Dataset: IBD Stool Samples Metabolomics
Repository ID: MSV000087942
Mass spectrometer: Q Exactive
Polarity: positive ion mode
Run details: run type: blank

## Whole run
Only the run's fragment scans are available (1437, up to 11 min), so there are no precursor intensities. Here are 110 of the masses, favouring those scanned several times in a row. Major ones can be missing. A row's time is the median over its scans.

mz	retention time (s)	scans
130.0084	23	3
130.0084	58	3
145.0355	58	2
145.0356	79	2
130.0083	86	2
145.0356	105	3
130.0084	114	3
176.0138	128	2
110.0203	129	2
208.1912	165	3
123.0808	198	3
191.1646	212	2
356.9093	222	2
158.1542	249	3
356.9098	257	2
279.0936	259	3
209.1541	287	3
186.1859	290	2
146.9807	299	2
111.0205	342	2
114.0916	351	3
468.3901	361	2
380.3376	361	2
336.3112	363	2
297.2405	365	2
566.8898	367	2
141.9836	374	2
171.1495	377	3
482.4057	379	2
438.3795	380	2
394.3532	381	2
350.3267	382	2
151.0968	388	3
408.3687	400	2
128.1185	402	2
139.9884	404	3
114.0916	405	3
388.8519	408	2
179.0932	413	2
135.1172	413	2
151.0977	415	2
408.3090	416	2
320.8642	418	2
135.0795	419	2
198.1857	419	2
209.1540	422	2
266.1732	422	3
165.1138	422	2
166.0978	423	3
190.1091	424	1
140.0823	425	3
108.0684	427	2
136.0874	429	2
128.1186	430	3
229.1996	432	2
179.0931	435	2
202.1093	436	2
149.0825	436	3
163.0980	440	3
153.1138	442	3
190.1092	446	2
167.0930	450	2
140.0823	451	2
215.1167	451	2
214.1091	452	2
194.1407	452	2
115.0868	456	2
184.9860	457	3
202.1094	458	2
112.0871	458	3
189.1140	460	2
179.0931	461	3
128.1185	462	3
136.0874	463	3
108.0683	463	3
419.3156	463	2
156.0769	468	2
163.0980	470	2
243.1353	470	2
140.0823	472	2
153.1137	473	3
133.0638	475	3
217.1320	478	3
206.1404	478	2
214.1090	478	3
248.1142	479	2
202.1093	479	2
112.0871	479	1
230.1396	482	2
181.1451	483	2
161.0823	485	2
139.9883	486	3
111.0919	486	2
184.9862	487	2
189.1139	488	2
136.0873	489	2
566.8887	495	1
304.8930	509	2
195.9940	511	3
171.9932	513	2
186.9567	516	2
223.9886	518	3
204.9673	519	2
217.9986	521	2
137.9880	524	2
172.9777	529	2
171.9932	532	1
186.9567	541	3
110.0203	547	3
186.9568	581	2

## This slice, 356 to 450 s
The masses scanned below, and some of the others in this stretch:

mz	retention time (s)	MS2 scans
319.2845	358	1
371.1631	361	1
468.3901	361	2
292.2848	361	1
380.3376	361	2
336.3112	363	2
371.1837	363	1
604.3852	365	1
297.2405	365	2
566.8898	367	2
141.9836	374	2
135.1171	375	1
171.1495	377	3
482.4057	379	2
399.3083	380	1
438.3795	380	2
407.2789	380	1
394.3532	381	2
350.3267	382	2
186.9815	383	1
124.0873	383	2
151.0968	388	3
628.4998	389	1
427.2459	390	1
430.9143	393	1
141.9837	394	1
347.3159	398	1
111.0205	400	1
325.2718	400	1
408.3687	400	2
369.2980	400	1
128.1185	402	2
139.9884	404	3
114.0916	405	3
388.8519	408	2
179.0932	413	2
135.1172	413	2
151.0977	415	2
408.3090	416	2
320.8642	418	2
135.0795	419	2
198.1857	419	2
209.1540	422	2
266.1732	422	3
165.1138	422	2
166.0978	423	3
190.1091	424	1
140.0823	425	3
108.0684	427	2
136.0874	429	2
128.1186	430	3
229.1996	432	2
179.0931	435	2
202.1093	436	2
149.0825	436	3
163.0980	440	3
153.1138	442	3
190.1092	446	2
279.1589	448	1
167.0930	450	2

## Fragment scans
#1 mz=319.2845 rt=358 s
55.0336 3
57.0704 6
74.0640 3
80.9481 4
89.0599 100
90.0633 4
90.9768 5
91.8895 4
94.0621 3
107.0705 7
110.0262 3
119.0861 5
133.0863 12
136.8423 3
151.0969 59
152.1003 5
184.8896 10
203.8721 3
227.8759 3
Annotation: Likely Triethylene Glycol Monododecyl Ether, CCCCCCCCCCCCOCCOCCOCCO or a close isomer (C18H38O4, [M+H]+). Estimated probability 0.79.
Assigned peaks:
  57.0704 = C4H9+
  107.0705 = C4H11O3+
  119.0861 = C9H11+
  151.0969 = C6H15O4+

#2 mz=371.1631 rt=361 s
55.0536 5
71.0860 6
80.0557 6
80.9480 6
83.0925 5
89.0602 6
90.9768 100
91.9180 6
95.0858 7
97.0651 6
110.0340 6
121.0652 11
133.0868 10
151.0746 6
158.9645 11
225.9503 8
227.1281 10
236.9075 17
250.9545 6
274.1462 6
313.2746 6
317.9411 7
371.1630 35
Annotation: Small ions: 133.0868 C6H13O3+, 121.0652 C8H9O+, 97.0651 C6H9O+, 95.0858 C7H11+, 89.0602 C4H9O2+, 71.0860 C5H11+. No confident formula. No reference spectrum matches.

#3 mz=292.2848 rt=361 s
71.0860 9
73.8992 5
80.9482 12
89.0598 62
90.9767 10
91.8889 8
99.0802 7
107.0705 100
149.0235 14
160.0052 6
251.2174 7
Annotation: [M+NH4]+ of C16H34O3; a weak lead is 2-(2-dodecoxyethoxy)ethanol, CCCCCCCCCCCCOCCOCCO or something close to it. Estimated probability 0.60.
Assigned peaks:
  71.0860 = C5H11+
  99.0802 = C6H11O+
  107.0705 = C4H11O3+

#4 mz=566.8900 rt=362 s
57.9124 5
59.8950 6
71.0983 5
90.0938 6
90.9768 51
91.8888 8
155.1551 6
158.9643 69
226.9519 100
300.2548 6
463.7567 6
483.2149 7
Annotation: Reads as salt cluster ion. Estimated probability 0.80.

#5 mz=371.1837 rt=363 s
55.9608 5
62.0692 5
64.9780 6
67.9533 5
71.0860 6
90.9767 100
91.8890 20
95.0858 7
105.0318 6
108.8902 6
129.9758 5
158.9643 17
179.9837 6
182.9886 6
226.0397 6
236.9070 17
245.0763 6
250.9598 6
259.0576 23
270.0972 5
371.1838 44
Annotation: Composition C20H28NaO5+; not identified further. Another ion of the same compound would help confirm this. Some main peaks are unassigned, so the spectrum may be mixed.

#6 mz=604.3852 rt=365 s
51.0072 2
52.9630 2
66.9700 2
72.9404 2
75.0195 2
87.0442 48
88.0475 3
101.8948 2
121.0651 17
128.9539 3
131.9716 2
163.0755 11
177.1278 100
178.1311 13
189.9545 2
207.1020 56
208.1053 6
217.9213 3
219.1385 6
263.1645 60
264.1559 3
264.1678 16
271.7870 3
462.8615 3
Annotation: Likely Cc1cc(CCC(=O)OCCOCCOCCOC(=O)CCc2cc(C)c(O)c(C(C)(C)C)c2)cc(C(C)(C)C)c1O (C34H50O8, [M+NH4]+). Estimated probability 0.85. Class: Benzene and substituted derivatives.
Assigned peaks:
  87.0442 = C4H7O2+
  121.0651 = C8H9O+
  163.0755 = C10H11O2+
  177.1278 = C12H17O+
  207.1020 = C12H15O3+
  219.1385 = C14H19O2+
  263.1645 = C16H23O3+
Ranked candidates for C34H50O8 [M+NH4]+:
  Cc1cc(CCC(=O)OCCOCCOCCOC(=O)CCc2cc(C)c(O)c(C(C)(C)C)c2)cc(C(C)(C)C)c1O, p=0.85
  none of these, p=0.15

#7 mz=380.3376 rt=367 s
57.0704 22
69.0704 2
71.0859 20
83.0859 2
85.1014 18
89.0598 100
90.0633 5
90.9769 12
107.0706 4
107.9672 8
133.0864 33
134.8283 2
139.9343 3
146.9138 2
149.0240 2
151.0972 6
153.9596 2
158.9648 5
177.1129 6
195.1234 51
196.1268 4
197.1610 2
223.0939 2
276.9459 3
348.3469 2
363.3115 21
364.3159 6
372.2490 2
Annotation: Likely 3,6,9,12-Tetraoxatetracosan-1-ol, CCCCCCCCCCCCOCCOCCOCCOCCO or a close isomer (C20H42O5, [M+NH4]+). Estimated probability 0.78.
Assigned peaks:
  57.0704 = C4H9+
  71.0859 = C5H11+
  85.1014 = C6H13+
  107.0706 = C4H11O3+
  151.0972 = C6H15O4+
  195.1234 = C8H19O5+
  363.3115 = C20H43O5+

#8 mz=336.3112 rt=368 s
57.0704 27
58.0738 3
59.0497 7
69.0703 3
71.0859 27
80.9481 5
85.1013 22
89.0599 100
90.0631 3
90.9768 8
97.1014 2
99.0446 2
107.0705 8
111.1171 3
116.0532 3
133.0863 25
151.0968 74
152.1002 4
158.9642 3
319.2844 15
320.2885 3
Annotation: Comes out with scan 1, and together they fit one molecule, C18H38O4, as [M+H]+ there and [M+NH4]+ here. Likely Triethylene Glycol Monododecyl Ether, CCCCCCCCCCCCOCCOCCOCCO or a close isomer (C18H38O4, [M+NH4]+). Estimated probability 0.78. Class: Organooxygen compounds.
Assigned peaks:
  57.0704 = C4H9+
  59.0497 = C3H7O+
  71.0859 = C5H11+
  85.1013 = C6H13+
  107.0705 = C4H11O3+
  151.0968 = C6H15O4+
  319.2844 = C18H39O4+

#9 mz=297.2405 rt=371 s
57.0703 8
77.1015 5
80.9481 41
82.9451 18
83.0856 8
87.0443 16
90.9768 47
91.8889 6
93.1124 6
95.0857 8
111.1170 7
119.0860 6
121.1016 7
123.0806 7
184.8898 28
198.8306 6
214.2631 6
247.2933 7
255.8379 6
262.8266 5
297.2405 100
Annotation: Elutes with scan 3, and the two masses fit one molecule, C16H34O3, as [M+NH4]+ there and [M+Na]+ here. So this ion is probably C16H34NaO3+.

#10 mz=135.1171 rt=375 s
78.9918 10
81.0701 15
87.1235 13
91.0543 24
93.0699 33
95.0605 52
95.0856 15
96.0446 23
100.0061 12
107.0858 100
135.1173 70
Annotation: [M+H-H2O]+ of C10H16O; best candidate, uncertain: Carveol, C=C(C)C1CC=C(C)C(O)C1. Estimated probability 0.52.
Assigned peaks:
  81.0701 = C6H9+
  91.0543 = C7H7+
  93.0699 = C7H9+
  95.0856 = C7H11+
  107.0858 = C8H11+
  135.1173 = C10H15+ (precursor)
Ranked candidates for C10H16O [M+H-H2O]+:
  Carveol, C=C(C)C1CC=C(C)C(O)C1, p=0.52
  Perillyl alcohol, C=C(C)C1CC=C(CO)CC1, p=0.05
  none of these, p=0.43

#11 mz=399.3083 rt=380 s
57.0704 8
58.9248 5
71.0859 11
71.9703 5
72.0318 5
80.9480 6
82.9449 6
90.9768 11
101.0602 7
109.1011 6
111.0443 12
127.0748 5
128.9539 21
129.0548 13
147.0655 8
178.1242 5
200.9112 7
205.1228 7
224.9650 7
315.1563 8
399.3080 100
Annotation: Composition C21H44NaO5+; not identified further. Another ion of the same compound would help confirm this.

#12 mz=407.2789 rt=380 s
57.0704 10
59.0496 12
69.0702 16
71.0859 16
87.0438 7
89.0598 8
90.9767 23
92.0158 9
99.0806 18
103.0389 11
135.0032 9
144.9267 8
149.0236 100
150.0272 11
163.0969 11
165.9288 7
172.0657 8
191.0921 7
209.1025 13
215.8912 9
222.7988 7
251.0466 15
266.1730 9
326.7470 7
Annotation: Likely formula C24H38O5 ([M+H]+, ion C24H39O5+). Estimated probability 0.72.
Assigned peaks:
  57.0704 = C4H9+
  59.0496 = C3H7O+
  69.0702 = C5H9+
  71.0859 = C5H11+
  87.0438 = C4H7O2+
  99.0806 = C6H11O+
  103.0389 = C4H7O3+
  149.0236 = C8H5O3+
  163.0969 = C7H15O4+
  191.0921 = C8H15O5+

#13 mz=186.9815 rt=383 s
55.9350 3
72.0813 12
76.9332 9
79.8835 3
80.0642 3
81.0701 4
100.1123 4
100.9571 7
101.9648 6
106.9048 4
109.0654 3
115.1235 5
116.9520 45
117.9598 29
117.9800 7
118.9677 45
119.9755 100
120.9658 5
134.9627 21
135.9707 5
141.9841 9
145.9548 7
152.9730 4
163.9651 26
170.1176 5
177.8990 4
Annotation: Reads as inorganic or metal-containing ion. Estimated probability 0.80.

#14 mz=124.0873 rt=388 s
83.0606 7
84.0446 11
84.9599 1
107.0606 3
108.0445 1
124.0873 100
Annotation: Composition C6H10N3+; not identified further.

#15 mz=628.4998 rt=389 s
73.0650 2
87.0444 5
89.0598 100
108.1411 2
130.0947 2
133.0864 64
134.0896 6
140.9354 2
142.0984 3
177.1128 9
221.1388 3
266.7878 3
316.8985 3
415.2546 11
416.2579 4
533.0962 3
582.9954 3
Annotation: [M+NH4]+ of C32H66O10; a weak lead is CCCCCCCCCCCCCCOCCOCCOCCOCCOCCOCCOCCOCCOCCO or something close to it. Estimated probability 0.65. Class: Organooxygen compounds.
Assigned peaks:
  87.0444 = C4H7O2+
  89.0598 = C4H9O2+
  133.0864 = C6H13O3+
  177.1128 = C8H17O4+
  415.2546 = C18H39O10+

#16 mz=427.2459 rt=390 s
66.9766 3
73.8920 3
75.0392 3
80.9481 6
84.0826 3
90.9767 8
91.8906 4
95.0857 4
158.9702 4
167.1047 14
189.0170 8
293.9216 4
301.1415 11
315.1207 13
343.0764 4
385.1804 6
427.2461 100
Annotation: Small ions: 95.0857 C7H11+. No confident formula. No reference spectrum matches.

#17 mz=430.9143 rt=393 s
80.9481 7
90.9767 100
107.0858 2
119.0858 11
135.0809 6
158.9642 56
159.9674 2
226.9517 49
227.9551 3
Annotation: Reads as salt cluster ion. Estimated probability 0.84.

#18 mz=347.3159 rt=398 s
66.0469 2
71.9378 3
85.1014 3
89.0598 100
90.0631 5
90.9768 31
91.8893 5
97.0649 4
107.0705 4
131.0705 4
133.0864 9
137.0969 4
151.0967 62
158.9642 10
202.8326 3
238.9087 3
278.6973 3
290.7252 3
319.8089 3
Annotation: Likely 2-[2-(2-tetradecoxyethoxy)ethoxy]ethanol, CCCCCCCCCCCCCCOCCOCCOCCO or a close isomer (C20H42O4, [M+H]+). Estimated probability 0.72. Class: Organooxygen compounds.
Assigned peaks:
  97.0649 = C6H9O+
  107.0705 = C4H11O3+
  151.0967 = C6H15O4+

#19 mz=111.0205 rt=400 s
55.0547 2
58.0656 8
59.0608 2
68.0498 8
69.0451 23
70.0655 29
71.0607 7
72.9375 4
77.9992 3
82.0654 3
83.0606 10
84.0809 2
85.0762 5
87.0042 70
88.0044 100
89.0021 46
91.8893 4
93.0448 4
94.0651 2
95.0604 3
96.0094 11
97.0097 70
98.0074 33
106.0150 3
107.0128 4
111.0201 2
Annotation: No confident formula. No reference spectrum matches.

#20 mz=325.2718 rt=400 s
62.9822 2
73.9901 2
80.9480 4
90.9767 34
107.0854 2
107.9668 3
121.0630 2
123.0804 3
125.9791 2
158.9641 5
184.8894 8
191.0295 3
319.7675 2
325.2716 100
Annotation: Tentative composition C18H38NaO3+. Another ion of the same compound would help confirm this.

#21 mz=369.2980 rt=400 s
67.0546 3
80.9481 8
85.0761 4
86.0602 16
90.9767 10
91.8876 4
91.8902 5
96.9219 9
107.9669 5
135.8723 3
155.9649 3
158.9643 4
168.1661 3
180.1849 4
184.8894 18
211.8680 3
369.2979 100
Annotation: Elutes with scan 18, and together they fit one molecule, C20H42O4, as [M+H]+ there and [M+Na]+ here. So this ion is probably C20H42NaO4+.

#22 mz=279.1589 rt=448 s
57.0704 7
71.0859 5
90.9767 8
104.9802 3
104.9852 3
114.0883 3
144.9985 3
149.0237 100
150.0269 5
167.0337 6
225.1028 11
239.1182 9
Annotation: Likely formula C16H22O4 ([M+H]+, ion C16H23O4+). Estimated probability 0.80. Class: Benzene and substituted derivatives.
Assigned peaks:
  57.0704 = C4H9+
  71.0859 = C5H11+
  149.0237 = C8H5O3+
  167.0337 = C8H7O4+

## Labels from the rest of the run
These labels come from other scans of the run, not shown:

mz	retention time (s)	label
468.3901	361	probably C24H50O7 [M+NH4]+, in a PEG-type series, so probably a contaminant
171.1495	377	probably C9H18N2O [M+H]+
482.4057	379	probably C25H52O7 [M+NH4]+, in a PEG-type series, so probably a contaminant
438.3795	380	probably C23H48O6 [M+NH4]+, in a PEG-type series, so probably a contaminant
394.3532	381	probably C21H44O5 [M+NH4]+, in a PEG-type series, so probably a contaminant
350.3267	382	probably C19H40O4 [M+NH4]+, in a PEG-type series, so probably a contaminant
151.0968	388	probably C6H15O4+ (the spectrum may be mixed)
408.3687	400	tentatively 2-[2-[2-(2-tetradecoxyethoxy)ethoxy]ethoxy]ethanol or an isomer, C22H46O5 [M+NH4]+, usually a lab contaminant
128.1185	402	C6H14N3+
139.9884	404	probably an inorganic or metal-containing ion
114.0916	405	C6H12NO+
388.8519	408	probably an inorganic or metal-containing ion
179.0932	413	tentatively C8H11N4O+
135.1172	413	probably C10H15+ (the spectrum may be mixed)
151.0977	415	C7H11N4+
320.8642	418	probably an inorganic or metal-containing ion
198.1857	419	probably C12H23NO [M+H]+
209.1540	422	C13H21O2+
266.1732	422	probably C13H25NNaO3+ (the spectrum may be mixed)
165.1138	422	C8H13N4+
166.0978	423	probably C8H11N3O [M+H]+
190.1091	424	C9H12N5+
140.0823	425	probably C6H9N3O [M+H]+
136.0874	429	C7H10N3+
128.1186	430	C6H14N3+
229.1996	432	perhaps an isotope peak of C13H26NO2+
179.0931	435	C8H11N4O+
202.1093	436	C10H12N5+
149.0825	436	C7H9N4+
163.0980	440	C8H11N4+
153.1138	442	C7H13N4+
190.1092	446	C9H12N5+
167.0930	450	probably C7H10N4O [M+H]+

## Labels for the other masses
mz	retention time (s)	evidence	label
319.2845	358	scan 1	likely Triethylene Glycol Monododecyl Ether or an isomer, C18H38O4 [M+H]+, usually a lab contaminant
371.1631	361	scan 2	no label
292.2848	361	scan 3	tentatively 2-(2-dodecoxyethoxy)ethanol or an isomer, C16H34O3 [M+NH4]+, usually a lab contaminant
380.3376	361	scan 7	likely 3,6,9,12-Tetraoxatetracosan-1-ol or an isomer, C20H42O5 [M+NH4]+, usually a lab contaminant
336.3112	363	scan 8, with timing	probably [M+NH4]+ of the molecule that gives 319.2845 (likely Triethylene Glycol Monododecyl Ether or an isomer), usually a lab contaminant
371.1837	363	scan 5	probably C20H28NaO5+ (the spectrum may be mixed)
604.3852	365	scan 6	likely Cc1cc(CCC(=O)OCCOCCOCCOC(=O)CCc2cc(C)c(O)c(C(C)(C)C)c2)cc(C(C)(C)C)c1O, C34H50O8 [M+NH4]+, usually a lab contaminant
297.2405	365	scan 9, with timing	probably [M+Na]+ of the molecule that gives 292.2848 (tentatively 2-(2-dodecoxyethoxy)ethanol or an isomer), usually a lab contaminant
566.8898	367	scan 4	probably a salt cluster ion
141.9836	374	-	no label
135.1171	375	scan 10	tentatively Carveol, C10H16O [M+H-H2O]+
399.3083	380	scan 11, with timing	probably [M+Na]+ of the molecule that gives 394.3532 (C21H44O5), in a PEG-type series, so probably a contaminant
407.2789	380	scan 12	probably C24H38O5 [M+H]+
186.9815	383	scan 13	probably an inorganic or metal-containing ion
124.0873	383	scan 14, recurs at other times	probably C6H10N3+ (perhaps background, or a peak's tail)
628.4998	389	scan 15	tentatively CCCCCCCCCCCCCCOCCOCCOCCOCCOCCOCCOCCOCCOCCO or an isomer, C32H66O10 [M+NH4]+, usually a lab contaminant
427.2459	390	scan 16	no label
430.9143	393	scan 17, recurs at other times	probably a salt cluster ion (perhaps background, or a peak's tail)
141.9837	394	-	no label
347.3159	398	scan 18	likely 2-[2-(2-tetradecoxyethoxy)ethoxy]ethanol or an isomer, C20H42O4 [M+H]+, usually a lab contaminant
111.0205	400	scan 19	no label
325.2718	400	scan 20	tentatively C18H38NaO3+
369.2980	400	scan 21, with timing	probably [M+Na]+ of the molecule that gives 347.3159 (likely 2-[2-(2-tetradecoxyethoxy)ethoxy]ethanol or an isomer), usually a lab contaminant
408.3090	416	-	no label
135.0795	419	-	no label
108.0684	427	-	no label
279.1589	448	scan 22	probably C16H22O4 [M+H]+

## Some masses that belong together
- At 358 s, 2 masses probably come from one molecule, likely Triethylene Glycol Monododecyl Ether or an isomer (C18H38O4), usually a lab contaminant: 319.2845 [M+H]+ and 336.3112 [M+NH4]+.
- At 361 s, 2 masses probably come from one molecule, tentatively 2-(2-dodecoxyethoxy)ethanol or an isomer (C16H34O3), usually a lab contaminant: 292.2848 [M+NH4]+ and 297.2405 [M+Na]+.
- At 381 s, 2 masses probably come from one molecule, C21H44O5, in a PEG-type series, so probably a contaminant: 394.3532 [M+NH4]+ and 399.3083 [M+Na]+.
- At 398 s, 2 masses probably come from one molecule, likely 2-[2-(2-tetradecoxyethoxy)ethoxy]ethanol or an isomer (C20H42O4), usually a lab contaminant: 347.3159 [M+H]+ and 369.2980 [M+Na]+.